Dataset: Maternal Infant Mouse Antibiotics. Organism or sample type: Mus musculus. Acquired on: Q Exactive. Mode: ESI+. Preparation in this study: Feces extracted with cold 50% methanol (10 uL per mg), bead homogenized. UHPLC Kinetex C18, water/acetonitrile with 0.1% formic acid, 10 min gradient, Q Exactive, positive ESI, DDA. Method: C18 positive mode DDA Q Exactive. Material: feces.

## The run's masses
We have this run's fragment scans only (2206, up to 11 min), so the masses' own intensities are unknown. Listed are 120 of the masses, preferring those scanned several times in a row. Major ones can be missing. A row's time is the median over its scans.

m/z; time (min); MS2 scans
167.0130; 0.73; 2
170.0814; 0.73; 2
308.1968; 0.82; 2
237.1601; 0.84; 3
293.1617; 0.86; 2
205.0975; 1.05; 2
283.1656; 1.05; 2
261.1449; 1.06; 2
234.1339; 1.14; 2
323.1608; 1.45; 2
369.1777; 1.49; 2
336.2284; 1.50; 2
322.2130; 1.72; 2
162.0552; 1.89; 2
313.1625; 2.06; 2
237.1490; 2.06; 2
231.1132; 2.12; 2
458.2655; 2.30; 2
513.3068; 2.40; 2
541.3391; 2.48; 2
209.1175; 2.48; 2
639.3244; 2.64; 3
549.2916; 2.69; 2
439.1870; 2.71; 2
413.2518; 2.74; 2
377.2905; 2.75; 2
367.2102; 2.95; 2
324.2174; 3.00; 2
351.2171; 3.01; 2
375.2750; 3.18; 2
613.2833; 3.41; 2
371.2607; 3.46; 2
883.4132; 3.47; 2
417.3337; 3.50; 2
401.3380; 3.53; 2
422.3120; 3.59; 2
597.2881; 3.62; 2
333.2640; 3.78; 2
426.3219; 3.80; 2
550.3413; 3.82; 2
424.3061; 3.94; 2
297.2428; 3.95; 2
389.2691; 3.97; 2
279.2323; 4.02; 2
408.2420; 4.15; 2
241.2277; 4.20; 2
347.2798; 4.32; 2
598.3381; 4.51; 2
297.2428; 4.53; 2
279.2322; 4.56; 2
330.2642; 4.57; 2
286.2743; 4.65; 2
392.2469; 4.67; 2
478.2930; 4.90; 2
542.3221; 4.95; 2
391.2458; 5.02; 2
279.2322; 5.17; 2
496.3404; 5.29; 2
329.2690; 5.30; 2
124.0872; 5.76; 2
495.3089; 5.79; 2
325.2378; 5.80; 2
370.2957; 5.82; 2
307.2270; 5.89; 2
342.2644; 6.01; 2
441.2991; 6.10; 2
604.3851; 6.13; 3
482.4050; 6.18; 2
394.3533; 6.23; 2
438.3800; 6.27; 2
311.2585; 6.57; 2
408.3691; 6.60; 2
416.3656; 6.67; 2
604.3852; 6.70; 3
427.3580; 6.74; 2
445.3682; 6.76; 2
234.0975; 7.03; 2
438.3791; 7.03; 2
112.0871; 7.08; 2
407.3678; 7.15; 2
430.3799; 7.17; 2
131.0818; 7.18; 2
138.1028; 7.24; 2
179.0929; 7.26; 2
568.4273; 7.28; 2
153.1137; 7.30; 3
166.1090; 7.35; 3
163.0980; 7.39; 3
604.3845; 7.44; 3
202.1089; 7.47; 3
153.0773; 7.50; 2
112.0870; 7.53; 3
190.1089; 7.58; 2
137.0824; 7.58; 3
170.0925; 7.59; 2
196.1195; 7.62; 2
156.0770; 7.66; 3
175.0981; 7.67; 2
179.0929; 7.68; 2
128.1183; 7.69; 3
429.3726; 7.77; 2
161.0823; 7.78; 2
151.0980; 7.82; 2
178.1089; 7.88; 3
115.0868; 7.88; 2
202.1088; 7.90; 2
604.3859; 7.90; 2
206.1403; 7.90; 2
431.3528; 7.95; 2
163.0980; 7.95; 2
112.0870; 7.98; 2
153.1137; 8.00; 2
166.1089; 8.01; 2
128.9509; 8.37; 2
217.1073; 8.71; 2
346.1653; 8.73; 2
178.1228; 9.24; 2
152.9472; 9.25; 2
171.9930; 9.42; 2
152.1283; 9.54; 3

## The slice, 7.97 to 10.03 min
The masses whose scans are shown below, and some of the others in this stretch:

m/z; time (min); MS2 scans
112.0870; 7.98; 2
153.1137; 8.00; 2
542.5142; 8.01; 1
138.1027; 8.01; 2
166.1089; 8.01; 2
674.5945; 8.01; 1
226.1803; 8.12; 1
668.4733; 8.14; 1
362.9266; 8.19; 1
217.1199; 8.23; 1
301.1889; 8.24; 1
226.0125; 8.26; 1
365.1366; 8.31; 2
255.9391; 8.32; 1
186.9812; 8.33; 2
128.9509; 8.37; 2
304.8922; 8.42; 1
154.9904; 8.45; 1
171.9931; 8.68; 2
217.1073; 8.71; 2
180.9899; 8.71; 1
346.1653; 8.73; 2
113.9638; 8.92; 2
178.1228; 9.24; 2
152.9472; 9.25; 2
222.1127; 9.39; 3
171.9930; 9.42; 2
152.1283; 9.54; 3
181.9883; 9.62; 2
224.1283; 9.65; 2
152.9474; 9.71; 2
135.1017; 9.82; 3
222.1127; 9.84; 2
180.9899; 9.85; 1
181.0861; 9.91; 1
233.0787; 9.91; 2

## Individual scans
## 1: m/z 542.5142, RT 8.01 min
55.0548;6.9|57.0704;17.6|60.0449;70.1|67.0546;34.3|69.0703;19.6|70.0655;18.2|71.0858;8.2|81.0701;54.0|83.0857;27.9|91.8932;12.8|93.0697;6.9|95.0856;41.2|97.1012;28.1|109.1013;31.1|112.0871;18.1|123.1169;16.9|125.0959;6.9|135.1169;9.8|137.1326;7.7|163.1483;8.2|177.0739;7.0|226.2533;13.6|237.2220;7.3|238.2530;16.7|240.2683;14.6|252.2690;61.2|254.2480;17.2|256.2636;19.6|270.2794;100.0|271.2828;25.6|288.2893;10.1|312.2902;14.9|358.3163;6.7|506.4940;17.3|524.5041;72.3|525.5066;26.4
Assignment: Assigned product ions: 524.5041 C33H66NO3+, 270.2794 C17H36NO+, 252.2690 C17H34N+, 95.0856 C7H11+, 81.0701 C6H9+, 60.0449 C2H6NO+. Ion C33H68NO4+, likely [M+H]+ of C33H67NO4; structure open. Confidence 0.95. Class: Sphingolipids.

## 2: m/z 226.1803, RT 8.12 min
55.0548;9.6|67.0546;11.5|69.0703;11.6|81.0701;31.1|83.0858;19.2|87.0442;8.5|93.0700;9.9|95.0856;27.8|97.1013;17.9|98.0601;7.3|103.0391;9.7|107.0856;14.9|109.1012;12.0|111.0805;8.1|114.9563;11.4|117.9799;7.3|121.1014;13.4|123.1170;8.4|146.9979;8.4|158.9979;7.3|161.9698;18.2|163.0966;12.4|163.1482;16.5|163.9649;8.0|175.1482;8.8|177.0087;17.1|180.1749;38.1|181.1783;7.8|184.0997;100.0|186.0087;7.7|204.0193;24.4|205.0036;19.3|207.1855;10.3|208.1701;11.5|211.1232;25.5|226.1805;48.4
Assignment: Losses from the precursor: H2O to 208.1701, CH2O2 to 180.1749. Fragment formulas: 180.1749 C12H22N+, 163.1482 C12H19+, 97.1013 C7H13+, 95.0856 C7H11+, 83.0858 C6H11+, 81.0701 C6H9+. Ion formula C13H24NO2+; adduct and structure open.

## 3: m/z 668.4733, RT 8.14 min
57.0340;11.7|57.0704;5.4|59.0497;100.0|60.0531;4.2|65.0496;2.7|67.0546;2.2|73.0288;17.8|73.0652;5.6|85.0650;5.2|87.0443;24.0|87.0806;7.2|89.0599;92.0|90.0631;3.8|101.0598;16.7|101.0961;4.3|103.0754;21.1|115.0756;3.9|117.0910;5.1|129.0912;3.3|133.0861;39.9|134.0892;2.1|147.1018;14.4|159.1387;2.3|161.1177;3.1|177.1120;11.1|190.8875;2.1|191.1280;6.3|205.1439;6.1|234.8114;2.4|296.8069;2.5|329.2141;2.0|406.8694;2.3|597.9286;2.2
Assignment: Formula candidates: C37H66NO9+, score 0.70. Assuming C37H66NO9+: peaks explained: 103.0754 C5H11O2+, 87.0443 C4H7O2+, 73.0288 C3H5O2+, 59.0497 C3H7O+. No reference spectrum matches.

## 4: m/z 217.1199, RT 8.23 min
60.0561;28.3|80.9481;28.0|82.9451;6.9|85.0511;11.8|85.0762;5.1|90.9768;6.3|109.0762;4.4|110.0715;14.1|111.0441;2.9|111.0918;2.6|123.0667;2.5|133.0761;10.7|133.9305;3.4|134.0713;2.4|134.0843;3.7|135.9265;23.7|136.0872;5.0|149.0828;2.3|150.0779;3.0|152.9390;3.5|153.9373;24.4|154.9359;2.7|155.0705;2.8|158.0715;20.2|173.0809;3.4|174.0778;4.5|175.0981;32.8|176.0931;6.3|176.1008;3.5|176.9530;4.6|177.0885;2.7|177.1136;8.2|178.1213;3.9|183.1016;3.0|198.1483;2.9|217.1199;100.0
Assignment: Ion C10H13N6+, likely [M+H]+ of C10H12N6; structure open. This scan alone may not settle the call. Confidence 0.83.

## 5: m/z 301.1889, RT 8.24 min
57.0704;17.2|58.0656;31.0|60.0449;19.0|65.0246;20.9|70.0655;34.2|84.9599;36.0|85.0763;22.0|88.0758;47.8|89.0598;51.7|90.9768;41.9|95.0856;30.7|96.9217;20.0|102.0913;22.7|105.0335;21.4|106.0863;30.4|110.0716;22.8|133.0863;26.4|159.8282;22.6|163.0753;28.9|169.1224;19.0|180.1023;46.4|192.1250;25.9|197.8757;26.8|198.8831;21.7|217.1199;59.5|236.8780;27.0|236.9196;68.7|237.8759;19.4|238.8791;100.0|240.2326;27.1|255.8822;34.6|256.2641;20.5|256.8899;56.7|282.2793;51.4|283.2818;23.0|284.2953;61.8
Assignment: Low-mass fragments fit 95.0856 C7H11+, 89.0598 C4H9O2+, 88.0758 C4H10NO+, 70.0655 C4H8N+, 58.0656 C3H8N+. Possible markers: 89.0598 (polyethylene glycol unit), 70.0655 (proline immonium). No formula scored well. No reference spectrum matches.

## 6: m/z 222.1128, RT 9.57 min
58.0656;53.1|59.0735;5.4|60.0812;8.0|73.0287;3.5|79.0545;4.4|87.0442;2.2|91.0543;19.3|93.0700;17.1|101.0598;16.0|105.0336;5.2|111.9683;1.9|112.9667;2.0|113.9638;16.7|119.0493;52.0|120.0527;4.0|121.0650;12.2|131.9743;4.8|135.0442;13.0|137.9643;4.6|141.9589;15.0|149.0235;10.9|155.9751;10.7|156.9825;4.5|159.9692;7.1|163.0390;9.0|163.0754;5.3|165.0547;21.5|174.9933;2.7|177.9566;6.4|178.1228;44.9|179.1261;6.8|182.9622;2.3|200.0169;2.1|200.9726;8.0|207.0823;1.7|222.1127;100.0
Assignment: Ion formula C12H16NO3+; adduct and structure open. Confidence 1.00.

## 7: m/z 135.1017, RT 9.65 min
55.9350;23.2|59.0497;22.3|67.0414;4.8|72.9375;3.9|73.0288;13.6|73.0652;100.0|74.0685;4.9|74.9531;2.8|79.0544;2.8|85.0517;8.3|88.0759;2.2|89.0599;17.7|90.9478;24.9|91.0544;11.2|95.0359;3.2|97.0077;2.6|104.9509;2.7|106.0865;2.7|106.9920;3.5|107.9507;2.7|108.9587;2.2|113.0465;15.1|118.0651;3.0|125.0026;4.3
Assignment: Assigned product ions: 89.0599 C4H9O2+, 73.0652 C4H9O+, 73.0288 C3H5O2+, 59.0497 C3H7O+. Ion C6H15O3+, likely [M+H]+ of C6H14O3; structure open. Confidence 0.99.

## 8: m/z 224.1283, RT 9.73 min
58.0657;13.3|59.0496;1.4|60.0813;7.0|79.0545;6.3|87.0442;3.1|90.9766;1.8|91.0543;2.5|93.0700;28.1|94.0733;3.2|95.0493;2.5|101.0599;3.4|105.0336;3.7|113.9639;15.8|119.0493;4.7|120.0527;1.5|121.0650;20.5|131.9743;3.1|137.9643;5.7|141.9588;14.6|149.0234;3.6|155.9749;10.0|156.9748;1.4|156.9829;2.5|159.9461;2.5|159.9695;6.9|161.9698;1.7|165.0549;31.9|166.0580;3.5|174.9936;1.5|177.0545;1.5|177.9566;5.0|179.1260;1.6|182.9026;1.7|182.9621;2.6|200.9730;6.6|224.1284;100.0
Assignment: Peaks explained: 165.0549 C9H9O3+, 93.0700 C7H9+. Ion formula C12H18NO3+; adduct and structure open. Confidence 1.00.

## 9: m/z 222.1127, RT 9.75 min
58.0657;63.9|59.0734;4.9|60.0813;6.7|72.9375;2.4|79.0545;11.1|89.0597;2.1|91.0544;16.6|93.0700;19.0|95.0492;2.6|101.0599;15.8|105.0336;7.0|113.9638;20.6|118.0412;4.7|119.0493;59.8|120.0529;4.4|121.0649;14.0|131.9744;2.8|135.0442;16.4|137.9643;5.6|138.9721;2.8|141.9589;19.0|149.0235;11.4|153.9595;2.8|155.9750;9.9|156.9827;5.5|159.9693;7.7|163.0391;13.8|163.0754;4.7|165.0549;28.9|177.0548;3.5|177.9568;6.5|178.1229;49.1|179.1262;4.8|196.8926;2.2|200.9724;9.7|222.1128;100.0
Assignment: Fragments: 119.0493 C8H7O+, 58.0657 C3H8N+. Ion formula C12H16NO3+; adduct and structure open. Confidence 1.00.

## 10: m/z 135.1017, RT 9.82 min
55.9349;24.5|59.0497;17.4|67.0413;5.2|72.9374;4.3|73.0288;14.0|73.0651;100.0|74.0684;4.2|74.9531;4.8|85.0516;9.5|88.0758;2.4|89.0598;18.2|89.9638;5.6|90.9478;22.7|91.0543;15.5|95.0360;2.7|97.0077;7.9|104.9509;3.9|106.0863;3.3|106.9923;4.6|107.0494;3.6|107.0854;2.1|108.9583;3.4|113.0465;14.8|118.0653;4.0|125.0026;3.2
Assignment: Peaks explained: 89.0598 C4H9O2+, 73.0651 C4H9O+, 73.0288 C3H5O2+, 59.0497 C3H7O+. Ion C6H15O3+, likely [M+H]+ of C6H14O3; structure open. Confidence 0.94. Class: Organooxygen compounds.
Possible structures for C6H14O3 [M+H]+ (probability):
  2-(2-Ethoxyethoxy)ethanol, CCOCCOCCO, p=39%
  other, p=61%

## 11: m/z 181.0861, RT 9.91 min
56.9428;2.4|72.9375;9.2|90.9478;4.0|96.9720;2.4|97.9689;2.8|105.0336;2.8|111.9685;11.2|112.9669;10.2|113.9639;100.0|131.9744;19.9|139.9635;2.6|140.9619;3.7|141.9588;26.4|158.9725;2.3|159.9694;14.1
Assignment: Tentative composition C10H13O3+. Some main peaks are unassigned, so the spectrum may be mixed.

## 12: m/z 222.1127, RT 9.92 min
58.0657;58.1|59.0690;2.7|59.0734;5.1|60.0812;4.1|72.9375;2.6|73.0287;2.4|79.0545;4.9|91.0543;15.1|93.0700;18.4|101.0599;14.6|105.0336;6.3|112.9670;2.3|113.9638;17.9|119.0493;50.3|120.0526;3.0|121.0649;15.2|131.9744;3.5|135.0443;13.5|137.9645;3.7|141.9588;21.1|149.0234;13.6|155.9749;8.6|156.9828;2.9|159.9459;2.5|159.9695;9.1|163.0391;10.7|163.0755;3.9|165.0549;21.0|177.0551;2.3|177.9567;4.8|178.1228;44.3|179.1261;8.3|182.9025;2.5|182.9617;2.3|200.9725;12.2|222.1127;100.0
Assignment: Assigned ions: 178.1228 C11H16NO+, 165.0549 C9H9O3+, 119.0493 C8H7O+, 58.0657 C3H8N+. Ion formula C12H16NO3+; adduct and structure open. Confidence 1.00.

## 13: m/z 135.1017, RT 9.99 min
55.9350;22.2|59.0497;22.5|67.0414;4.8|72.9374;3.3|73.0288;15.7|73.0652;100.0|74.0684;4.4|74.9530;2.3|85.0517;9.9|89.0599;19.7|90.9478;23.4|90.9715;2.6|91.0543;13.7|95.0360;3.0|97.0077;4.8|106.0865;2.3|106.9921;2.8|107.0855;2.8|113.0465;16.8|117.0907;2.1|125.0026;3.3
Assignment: Assigned product ions: 73.0652 C4H9O+, 59.0497 C3H7O+. Ion C6H15O3+, likely [M+H]+ of C6H14O3; structure open. Confidence 0.99. Class: Organooxygen compounds.

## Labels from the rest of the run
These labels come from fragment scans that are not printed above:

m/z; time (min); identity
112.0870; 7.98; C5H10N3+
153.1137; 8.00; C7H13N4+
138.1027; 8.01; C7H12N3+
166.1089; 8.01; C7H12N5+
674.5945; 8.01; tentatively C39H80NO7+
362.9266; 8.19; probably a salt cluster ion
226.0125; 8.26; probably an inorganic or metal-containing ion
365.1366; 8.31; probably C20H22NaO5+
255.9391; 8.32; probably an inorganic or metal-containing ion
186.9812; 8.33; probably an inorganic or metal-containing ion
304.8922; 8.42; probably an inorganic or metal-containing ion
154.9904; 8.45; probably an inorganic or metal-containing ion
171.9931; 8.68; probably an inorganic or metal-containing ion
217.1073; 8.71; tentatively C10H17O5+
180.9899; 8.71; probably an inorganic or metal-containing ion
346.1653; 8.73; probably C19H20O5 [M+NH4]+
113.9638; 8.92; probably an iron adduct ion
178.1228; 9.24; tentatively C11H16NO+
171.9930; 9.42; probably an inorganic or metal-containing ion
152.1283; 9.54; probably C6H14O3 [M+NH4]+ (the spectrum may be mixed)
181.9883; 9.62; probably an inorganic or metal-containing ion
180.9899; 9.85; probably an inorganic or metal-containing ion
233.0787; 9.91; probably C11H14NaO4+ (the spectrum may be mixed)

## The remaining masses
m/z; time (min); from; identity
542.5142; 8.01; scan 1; probably C33H67NO4 [M+H]+
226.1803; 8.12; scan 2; probably C13H24NO2+
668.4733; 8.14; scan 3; unlabelled
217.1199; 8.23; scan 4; probably C10H12N6 [M+H]+
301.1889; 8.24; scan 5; unlabelled
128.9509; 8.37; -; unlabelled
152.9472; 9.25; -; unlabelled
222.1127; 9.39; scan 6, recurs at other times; C12H16NO3+ (perhaps background, or a peak's tail)
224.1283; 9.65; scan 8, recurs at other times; C12H18NO3+ (perhaps background, or a peak's tail)
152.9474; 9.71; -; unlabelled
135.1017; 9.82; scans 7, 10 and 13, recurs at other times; probably C6H14O3 [M+H]+ (perhaps background, or a peak's tail)
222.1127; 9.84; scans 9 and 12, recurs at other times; C12H16NO3+ (perhaps background, or a peak's tail)
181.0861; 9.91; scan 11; tentatively C10H13O3+ (the spectrum may be mixed)